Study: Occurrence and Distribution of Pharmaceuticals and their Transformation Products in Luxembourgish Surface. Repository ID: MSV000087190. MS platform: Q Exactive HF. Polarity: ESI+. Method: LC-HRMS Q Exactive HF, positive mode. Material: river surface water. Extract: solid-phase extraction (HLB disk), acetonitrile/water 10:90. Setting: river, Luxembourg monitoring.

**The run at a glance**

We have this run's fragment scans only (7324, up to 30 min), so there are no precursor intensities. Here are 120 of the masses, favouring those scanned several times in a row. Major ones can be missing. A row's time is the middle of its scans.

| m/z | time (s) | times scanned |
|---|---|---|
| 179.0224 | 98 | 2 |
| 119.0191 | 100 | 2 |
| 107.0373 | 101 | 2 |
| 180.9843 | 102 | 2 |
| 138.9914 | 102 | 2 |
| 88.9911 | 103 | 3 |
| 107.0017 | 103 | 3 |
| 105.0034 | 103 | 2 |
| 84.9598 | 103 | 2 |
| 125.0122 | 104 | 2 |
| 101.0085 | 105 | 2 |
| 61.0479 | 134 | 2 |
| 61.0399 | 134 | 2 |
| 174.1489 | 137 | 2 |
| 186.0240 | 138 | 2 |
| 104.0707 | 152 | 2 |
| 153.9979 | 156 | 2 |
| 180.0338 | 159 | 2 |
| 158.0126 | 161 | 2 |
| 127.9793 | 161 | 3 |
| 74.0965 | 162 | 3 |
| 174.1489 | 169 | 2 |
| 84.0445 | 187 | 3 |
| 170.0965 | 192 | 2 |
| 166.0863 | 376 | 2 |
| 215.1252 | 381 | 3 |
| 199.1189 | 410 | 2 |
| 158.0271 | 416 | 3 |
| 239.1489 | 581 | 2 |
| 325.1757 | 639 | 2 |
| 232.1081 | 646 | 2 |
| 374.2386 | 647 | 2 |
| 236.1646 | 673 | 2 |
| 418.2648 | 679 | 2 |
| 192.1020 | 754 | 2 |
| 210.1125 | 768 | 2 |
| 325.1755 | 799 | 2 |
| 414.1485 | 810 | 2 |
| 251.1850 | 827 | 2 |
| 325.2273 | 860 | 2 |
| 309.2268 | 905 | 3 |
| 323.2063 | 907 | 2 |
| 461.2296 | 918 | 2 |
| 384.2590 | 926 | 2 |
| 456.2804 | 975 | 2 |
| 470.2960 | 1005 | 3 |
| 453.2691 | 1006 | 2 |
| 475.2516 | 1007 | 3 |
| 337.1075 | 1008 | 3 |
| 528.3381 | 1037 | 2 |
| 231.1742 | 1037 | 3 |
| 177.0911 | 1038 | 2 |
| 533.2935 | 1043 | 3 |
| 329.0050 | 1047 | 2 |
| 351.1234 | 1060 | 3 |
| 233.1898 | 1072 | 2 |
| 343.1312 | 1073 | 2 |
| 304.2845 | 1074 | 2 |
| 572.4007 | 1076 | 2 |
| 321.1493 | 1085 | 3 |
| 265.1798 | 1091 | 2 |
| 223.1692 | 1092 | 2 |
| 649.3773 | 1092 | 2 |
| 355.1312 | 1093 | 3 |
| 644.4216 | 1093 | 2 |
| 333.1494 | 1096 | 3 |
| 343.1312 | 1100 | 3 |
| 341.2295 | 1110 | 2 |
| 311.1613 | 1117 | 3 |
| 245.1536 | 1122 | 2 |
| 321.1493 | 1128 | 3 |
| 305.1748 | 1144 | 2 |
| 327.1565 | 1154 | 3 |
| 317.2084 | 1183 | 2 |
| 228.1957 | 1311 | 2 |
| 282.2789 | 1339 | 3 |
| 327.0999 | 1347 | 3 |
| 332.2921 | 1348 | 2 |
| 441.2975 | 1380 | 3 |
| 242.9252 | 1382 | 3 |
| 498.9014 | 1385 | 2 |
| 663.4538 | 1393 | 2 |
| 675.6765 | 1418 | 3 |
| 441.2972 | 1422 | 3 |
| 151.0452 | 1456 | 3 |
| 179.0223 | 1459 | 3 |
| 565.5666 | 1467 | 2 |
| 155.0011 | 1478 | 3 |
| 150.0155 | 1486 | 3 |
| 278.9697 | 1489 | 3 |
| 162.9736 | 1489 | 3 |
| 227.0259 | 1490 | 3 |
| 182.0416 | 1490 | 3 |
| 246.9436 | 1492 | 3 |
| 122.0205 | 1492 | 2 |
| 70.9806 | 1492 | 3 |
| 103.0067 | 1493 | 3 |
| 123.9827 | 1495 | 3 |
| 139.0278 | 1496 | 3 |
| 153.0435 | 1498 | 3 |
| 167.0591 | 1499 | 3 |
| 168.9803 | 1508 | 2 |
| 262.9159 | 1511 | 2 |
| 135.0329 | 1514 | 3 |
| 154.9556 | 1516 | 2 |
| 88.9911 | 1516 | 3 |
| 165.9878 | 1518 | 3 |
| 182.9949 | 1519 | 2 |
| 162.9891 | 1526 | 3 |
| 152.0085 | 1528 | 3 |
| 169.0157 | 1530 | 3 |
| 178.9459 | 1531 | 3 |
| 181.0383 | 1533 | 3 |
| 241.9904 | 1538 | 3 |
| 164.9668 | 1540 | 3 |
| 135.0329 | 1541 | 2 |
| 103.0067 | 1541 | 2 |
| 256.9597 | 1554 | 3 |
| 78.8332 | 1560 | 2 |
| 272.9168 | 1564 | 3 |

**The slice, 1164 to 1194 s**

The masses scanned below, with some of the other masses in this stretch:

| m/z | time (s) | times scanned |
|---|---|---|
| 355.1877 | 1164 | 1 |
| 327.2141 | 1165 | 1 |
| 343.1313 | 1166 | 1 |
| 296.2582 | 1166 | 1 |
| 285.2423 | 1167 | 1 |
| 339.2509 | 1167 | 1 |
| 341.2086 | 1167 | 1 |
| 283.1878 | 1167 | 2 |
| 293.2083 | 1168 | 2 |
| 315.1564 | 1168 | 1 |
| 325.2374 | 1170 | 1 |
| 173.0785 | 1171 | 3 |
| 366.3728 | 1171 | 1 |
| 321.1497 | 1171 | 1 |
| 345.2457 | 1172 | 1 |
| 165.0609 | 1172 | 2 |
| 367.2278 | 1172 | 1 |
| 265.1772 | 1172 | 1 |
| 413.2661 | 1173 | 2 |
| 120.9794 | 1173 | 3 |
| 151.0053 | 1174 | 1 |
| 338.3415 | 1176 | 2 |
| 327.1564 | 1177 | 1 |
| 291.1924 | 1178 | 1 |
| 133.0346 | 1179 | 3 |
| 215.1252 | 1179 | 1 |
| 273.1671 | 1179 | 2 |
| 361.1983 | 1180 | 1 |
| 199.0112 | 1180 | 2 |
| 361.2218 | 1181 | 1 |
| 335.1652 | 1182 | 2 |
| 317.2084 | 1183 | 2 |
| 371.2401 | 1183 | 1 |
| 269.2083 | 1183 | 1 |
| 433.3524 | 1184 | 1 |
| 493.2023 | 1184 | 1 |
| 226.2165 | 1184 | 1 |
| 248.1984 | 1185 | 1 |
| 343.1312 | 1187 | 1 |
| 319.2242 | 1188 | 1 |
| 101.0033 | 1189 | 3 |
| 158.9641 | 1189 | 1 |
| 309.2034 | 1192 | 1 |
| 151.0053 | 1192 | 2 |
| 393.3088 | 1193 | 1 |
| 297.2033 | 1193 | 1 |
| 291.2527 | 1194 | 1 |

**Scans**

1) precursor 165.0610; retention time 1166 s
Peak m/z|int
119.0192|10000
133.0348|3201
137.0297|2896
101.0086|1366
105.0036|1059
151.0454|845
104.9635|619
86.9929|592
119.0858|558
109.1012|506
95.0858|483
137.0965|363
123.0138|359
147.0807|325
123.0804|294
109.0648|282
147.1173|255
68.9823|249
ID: Likely magnesium adduct ion: MgC4H13O5+. Confidence 0.79.

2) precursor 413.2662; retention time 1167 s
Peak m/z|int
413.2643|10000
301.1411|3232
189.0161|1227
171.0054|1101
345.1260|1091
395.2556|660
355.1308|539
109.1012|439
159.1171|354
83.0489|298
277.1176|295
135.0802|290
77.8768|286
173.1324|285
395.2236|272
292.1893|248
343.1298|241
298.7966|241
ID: Formula candidates: C19H42O7P+ 0.71; C24H38NaO4+ 0.25. If right, neutral C19H41O7P, [M+H]+. Assuming C19H42O7P+: fragments: 395.2556 C19H40O6P+, 301.1411 C11H26O7P+, 189.0161 C3H10O7P+, 173.1324 C13H17+, 171.0054 C3H8O6P+, 159.1171 C12H15+, 135.0802 C9H11O+, 109.1012 C8H13+, 83.0489 C5H7O+. Mass differences fit H2O to 395.2556.

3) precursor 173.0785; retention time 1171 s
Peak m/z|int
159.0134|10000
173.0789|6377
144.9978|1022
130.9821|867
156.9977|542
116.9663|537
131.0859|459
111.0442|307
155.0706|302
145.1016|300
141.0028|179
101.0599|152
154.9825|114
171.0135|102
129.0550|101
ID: Ion formula probably C6H14NaO4+. Another ion of the same compound would help confirm this. Some main peaks are unassigned, so the spectrum may be mixed.

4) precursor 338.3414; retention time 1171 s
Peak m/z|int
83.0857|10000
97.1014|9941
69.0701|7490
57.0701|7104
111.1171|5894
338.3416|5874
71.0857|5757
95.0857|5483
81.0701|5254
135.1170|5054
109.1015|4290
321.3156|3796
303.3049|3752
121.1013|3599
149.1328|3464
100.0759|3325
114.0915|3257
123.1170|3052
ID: C22H44NO+; most likely C22H43NO as [M+H]+. No structure assigned. Confidence 0.95. Likely class: Fatty Acyls.
Annotated peaks: 57.0701 C4H9+ | 69.0701 C5H9+ | 71.0857 C5H11+ | 81.0701 C6H9+ | 83.0857 C6H11+ | 95.0857 C7H11+ | 97.1014 C7H13+ | 100.0759 C5H10NO+ | 109.1015 C8H13+ | 111.1171 C8H15+ | 114.0915 C6H12NO+ | 121.1013 C9H13+ | 123.1170 C9H15+ | 135.1170 C10H15+ | 149.1328 C11H17+ | 303.3049 C22H39+ (loss of H2O + NH3) | 321.3156 C22H41O+ (loss of NH3) | 338.3416 C22H44NO+ precursor

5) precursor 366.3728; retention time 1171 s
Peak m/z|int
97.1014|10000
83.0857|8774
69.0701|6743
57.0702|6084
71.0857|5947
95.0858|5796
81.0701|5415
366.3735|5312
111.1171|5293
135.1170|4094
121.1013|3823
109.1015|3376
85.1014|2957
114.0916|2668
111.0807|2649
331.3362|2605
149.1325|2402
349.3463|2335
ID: C24H48NO+; most likely C24H47NO as [M+H]+. No structure assigned. Confidence 0.95.
Annotated peaks: 57.0702 C4H9+ | 69.0701 C5H9+ | 71.0857 C5H11+ | 81.0701 C6H9+ | 83.0857 C6H11+ | 85.1014 C6H13+ | 95.0858 C7H11+ | 97.1014 C7H13+ | 109.1015 C8H13+ | 111.0807 C7H11O+ | 111.1171 C8H15+ | 114.0916 C6H12NO+ | 121.1013 C9H13+ | 135.1170 C10H15+ | 149.1325 C11H17+ | 331.3362 C24H43+ (loss of H2O + NH3) | 349.3463 C24H45O+ (loss of NH3) | 366.3735 C24H48NO+ precursor

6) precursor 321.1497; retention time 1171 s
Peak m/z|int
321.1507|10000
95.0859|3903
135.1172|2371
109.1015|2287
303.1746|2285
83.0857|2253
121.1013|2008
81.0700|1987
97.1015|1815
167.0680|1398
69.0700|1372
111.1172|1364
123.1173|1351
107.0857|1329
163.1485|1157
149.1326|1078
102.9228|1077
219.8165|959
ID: Formula candidates: C21H21O3+ 0.17. By mass alone: 163.1485 C12H19+, 149.1326 C11H17+, 135.1172 C10H15+, 123.1173 C9H15+, 121.1013 C9H13+, 111.1172 C8H15+, 109.1015 C8H13+, 107.0857 C8H11+, 97.1015 C7H13+, 95.0859 C7H11+, 83.0857 C6H11+, 81.0700 C6H9+, 69.0700 C5H9+.

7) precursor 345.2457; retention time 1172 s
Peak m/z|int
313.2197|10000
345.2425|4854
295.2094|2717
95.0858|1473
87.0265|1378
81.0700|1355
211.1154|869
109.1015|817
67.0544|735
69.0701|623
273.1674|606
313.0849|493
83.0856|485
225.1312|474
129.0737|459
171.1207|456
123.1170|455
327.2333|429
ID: Formula candidates: C19H37O3S+ 0.57. Assuming C19H37O3S+: peaks explained: 313.2197 C18H33O2S+, 295.2094 C18H31OS+, 171.1207 C10H19S+, 129.0737 C7H13S+, 123.1170 C9H15+, 109.1015 C8H13+, 95.0858 C7H11+, 87.0265 C4H7S+, 83.0856 C6H11+, 81.0700 C6H9+, 69.0701 C5H9+, 67.0544 C5H7+. Mass differences fit CH4O to 313.2197.

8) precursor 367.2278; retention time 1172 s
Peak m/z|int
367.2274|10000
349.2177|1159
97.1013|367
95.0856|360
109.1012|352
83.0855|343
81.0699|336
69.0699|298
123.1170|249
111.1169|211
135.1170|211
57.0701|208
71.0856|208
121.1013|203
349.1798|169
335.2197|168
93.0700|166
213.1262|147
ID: Ion formula probably C24H31O3+. A better scan would help confirm this. Confidence 0.77.
Annotated peaks: 57.0701 C4H9+ | 69.0699 C5H9+ | 71.0856 C5H11+ | 81.0699 C6H9+ | 83.0855 C6H11+ | 93.0700 C7H9+ | 95.0856 C7H11+ | 97.1013 C7H13+ | 109.1012 C8H13+ | 111.1169 C8H15+ | 121.1013 C9H13+ | 123.1170 C9H15+ | 135.1170 C10H15+ | 349.2177 C24H29O2+ (loss of H2O) | 367.2274 C24H31O3+ precursor

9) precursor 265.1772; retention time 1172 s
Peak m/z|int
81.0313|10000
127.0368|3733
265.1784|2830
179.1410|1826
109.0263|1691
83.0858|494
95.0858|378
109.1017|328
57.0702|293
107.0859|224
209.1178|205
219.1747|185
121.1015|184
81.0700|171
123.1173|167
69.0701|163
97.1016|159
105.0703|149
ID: Formula candidates: C14H26NaO3+ 0.20.

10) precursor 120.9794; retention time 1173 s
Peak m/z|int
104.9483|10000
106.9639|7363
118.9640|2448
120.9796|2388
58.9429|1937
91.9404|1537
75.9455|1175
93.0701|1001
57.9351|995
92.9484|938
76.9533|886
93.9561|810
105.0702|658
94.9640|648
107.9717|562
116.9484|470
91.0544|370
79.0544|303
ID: Likely inorganic or metal-containing ion. Confidence 0.80.

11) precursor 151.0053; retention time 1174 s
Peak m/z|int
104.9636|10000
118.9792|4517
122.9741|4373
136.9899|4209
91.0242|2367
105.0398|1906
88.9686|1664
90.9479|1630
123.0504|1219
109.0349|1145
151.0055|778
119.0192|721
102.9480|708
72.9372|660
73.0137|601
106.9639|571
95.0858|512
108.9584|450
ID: Likely iron adduct ion: FeC3H11O3+. Confidence 0.97.

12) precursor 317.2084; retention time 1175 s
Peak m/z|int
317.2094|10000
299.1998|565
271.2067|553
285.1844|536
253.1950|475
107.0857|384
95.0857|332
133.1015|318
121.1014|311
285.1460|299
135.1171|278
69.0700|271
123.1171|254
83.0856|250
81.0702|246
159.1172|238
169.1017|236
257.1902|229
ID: C18H30NaO3+; most likely C18H30O3 as [M+Na]+. No structure assigned. A better scan would help confirm this. Confidence 0.73.
Annotated peaks: 69.0700 C5H9+ | 81.0702 C6H9+ | 83.0856 C6H11+ | 95.0857 C7H11+ | 107.0857 C8H11+ | 121.1014 C9H13+ | 123.1171 C9H15+ | 133.1015 C10H13+ | 135.1171 C10H15+ | 159.1172 C12H15+ | 169.1017 C13H13+ | 257.1902 C18H25O+ | 317.2094 C18H30NaO3+ precursor

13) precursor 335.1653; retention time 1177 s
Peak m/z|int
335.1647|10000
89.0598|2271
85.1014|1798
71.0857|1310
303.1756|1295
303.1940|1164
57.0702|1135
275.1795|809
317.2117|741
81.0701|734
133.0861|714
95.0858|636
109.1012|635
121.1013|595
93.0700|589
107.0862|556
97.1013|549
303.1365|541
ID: By mass alone: 133.0861 C6H13O3+, 121.1013 C9H13+, 109.1012 C8H13+, 107.0862 C8H11+, 97.1013 C7H13+, 95.0858 C7H11+, 93.0700 C7H9+, 89.0598 C4H9O2+, 85.1014 C6H13+, 81.0701 C6H9+, 71.0857 C5H11+, 57.0702 C4H9+. Often a marker: 133.0861 (polyethylene glycol unit), 89.0598 (polyethylene glycol unit); isomers are possible.

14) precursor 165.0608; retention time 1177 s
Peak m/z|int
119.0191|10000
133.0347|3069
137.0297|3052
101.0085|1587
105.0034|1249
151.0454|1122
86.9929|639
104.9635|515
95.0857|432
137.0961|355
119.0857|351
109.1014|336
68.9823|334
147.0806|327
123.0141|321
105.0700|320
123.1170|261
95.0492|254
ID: Likely magnesium adduct ion: MgC4H13O5+. Confidence 0.94.

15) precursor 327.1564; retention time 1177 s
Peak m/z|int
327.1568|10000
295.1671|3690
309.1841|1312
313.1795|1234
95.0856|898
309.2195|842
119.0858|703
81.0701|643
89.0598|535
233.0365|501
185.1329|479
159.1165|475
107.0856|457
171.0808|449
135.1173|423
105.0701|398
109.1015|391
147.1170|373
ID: C18H24NaO4+; most likely C18H24O4 as [M+Na]+. No structure assigned.

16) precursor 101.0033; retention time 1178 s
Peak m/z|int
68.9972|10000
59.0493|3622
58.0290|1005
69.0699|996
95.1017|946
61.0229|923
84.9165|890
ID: Ion formula C2H6NaOS+; adduct and structure open. Another ion of the same compound would help confirm this.

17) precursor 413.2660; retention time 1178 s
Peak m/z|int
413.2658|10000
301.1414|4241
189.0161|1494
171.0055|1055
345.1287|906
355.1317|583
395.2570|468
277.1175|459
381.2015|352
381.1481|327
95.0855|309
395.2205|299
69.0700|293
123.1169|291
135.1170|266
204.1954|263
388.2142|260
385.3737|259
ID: C24H38NaO4+; most likely C24H38O4 as [M+Na]+. No structure assigned. Confidence 0.88.
Annotated peaks: 69.0700 C5H9+ | 95.0855 C7H11+ | 123.1169 C9H15+ | 135.1170 C10H15+ | 189.0161 C8H6NaO4+ | 301.1414 C16H22NaO4+ | 395.2570 C24H36NaO3+ (loss of H2O) | 413.2658 C24H38NaO4+ precursor
Chance of each structure for C24H38O4 [M+Na]+: Dioctyl Phthalate, CCCCCCCCOC(=O)c1ccccc1C(=O)OCCCCCCCC (26%) | Diisooctyl phthalate, CC(C)CCCCCOC(=O)c1ccccc1C(=O)OCCCCCC(C)C (15%) | CCCCCCC(C)OC(=O)c1ccccc1C(=O)OC(C)CCCCCC (9%) | something else (50%)

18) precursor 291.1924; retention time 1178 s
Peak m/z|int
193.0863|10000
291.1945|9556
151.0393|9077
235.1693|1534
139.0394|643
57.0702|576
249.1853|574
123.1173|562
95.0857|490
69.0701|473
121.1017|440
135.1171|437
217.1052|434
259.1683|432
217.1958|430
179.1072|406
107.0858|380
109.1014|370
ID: By mass alone: 123.1173 C9H15+, 57.0702 C4H9+.

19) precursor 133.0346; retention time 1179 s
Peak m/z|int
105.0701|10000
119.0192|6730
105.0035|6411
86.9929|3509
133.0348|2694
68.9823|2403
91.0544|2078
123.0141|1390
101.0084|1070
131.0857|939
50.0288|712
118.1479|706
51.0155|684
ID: Likely magnesium adduct ion: MgC3H9O4+. Confidence 0.83.

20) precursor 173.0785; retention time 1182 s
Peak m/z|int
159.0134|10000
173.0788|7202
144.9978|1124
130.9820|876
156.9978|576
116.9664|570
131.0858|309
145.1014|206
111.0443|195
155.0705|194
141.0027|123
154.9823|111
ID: Ion formula probably C6H14NaO4+. Another ion of the same compound would help confirm this.

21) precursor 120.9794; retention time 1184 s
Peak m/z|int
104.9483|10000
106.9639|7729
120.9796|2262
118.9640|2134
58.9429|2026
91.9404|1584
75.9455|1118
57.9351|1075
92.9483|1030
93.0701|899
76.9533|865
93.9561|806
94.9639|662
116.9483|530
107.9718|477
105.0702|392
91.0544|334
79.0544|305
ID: Likely inorganic or metal-containing ion. Confidence 0.80.

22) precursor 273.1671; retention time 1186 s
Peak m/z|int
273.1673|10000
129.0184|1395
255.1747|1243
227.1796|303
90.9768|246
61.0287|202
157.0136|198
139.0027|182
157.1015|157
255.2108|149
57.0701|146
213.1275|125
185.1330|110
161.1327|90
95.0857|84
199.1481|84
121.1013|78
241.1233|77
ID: By mass alone: 161.1327 C12H17+, 157.1015 C12H13+, 121.1013 C9H13+, 95.0857 C7H11+, 61.0287 C2H5O2+, 57.0701 C4H9+.

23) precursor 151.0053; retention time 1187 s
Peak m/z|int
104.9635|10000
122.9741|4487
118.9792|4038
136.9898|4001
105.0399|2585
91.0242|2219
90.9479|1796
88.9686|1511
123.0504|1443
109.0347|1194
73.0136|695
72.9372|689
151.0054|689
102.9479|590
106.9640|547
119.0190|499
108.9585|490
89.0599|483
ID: Likely iron adduct ion: FeC3H11O3+. Confidence 0.97.

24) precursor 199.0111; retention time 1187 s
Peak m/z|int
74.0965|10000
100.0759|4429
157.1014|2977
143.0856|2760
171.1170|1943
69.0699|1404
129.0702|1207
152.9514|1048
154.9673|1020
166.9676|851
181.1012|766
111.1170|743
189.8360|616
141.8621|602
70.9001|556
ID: Likely nickel adduct ion: NiC4H13O5+. A better scan would help confirm this. Confidence 0.72.

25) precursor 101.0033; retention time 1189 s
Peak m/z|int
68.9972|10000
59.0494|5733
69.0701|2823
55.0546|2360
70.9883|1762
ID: Ion formula C2H6NaOS+; adduct and structure open. Another ion of the same compound would help confirm this.

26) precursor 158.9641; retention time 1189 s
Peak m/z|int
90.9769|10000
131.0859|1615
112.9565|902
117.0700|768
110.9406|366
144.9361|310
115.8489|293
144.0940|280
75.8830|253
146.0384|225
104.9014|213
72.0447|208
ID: Likely salt cluster ion. Confidence 0.80.

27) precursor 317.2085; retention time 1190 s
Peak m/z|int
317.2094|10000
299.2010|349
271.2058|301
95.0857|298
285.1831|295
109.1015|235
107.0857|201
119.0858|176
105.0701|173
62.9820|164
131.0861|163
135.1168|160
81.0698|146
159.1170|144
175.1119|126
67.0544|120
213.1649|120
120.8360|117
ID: C18H30NaO3+; most likely C18H30O3 as [M+Na]+. No structure assigned. A better scan would help confirm this. Confidence 0.73.
Annotated peaks: 67.0544 C5H7+ | 81.0698 C6H9+ | 95.0857 C7H11+ | 105.0701 C8H9+ | 107.0857 C8H11+ | 109.1015 C8H13+ | 119.0858 C9H11+ | 131.0861 C10H11+ | 135.1168 C10H15+ | 159.1170 C12H15+ | 175.1119 C12H15O+ | 213.1649 C16H21+ | 285.1831 C17H26NaO2+ (loss of CH4O) | 317.2094 C18H30NaO3+ precursor

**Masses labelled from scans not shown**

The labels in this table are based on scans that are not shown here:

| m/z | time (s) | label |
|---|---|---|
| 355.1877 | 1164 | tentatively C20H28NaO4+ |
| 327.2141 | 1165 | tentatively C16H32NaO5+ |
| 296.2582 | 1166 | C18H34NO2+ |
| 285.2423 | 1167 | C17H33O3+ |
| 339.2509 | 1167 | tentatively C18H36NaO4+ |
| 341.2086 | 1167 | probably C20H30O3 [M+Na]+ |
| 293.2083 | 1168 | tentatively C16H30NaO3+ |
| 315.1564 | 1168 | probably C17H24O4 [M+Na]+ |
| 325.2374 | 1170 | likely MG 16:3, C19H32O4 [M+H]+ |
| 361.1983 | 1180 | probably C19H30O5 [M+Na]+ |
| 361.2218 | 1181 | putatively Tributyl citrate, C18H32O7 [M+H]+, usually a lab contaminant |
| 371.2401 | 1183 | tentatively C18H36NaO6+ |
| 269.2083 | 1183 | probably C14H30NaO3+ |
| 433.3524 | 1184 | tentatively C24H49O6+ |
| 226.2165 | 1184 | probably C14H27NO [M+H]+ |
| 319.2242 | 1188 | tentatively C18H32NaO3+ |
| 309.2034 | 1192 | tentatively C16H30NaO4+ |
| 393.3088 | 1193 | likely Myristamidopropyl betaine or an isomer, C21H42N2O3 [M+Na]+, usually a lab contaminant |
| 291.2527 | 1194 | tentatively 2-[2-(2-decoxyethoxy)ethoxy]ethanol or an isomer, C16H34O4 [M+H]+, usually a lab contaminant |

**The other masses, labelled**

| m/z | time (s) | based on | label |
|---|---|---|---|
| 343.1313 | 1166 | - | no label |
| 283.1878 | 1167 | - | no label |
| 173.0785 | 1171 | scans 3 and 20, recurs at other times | tentatively C6H14NaO4+ (the spectrum may be mixed) (perhaps background, or a peak's tail) |
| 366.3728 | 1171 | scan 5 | probably C24H47NO [M+H]+ |
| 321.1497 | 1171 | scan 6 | no label |
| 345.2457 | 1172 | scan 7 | no label |
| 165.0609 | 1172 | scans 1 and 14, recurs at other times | probably a magnesium adduct ion (perhaps background, or a peak's tail) |
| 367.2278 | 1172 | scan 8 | tentatively C24H31O3+ |
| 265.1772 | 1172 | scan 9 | no label |
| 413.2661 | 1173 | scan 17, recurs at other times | probably C24H38O4 [M+Na]+ (perhaps background, or a peak's tail) |
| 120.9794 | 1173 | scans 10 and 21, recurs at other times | probably an inorganic or metal-containing ion (perhaps background, or a peak's tail) |
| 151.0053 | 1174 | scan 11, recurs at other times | probably an iron adduct ion (perhaps background, or a peak's tail) |
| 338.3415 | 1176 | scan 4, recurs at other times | probably C22H43NO [M+H]+ (perhaps background, or a peak's tail) |
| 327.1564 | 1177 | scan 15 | probably C18H24O4 [M+Na]+ |
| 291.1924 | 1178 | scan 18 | no label |
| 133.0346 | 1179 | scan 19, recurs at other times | probably a magnesium adduct ion (perhaps background, or a peak's tail) |
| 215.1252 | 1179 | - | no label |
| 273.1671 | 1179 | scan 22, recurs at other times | no label (perhaps background, or a peak's tail) |
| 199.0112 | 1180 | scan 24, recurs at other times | probably a nickel adduct ion (perhaps background, or a peak's tail) |
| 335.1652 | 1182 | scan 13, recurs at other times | no label (perhaps background, or a peak's tail) |
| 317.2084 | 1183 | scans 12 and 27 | probably C18H30O3 [M+Na]+ |
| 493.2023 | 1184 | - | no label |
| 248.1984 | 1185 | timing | probably [M+Na]+ of the molecule that gives 226.2165 (C14H27NO) |
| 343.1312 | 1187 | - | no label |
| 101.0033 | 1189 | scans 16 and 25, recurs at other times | probably C2H6NaOS+ (perhaps background, or a peak's tail) |
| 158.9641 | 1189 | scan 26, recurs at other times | probably a salt cluster ion (perhaps background, or a peak's tail) |
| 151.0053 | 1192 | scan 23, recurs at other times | probably an iron adduct ion (perhaps background, or a peak's tail) |
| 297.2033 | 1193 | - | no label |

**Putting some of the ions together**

- At 1184 s, 2 masses probably come from one molecule, C14H27NO: 226.2165 [M+H]+ and 248.1984 [M+Na]+.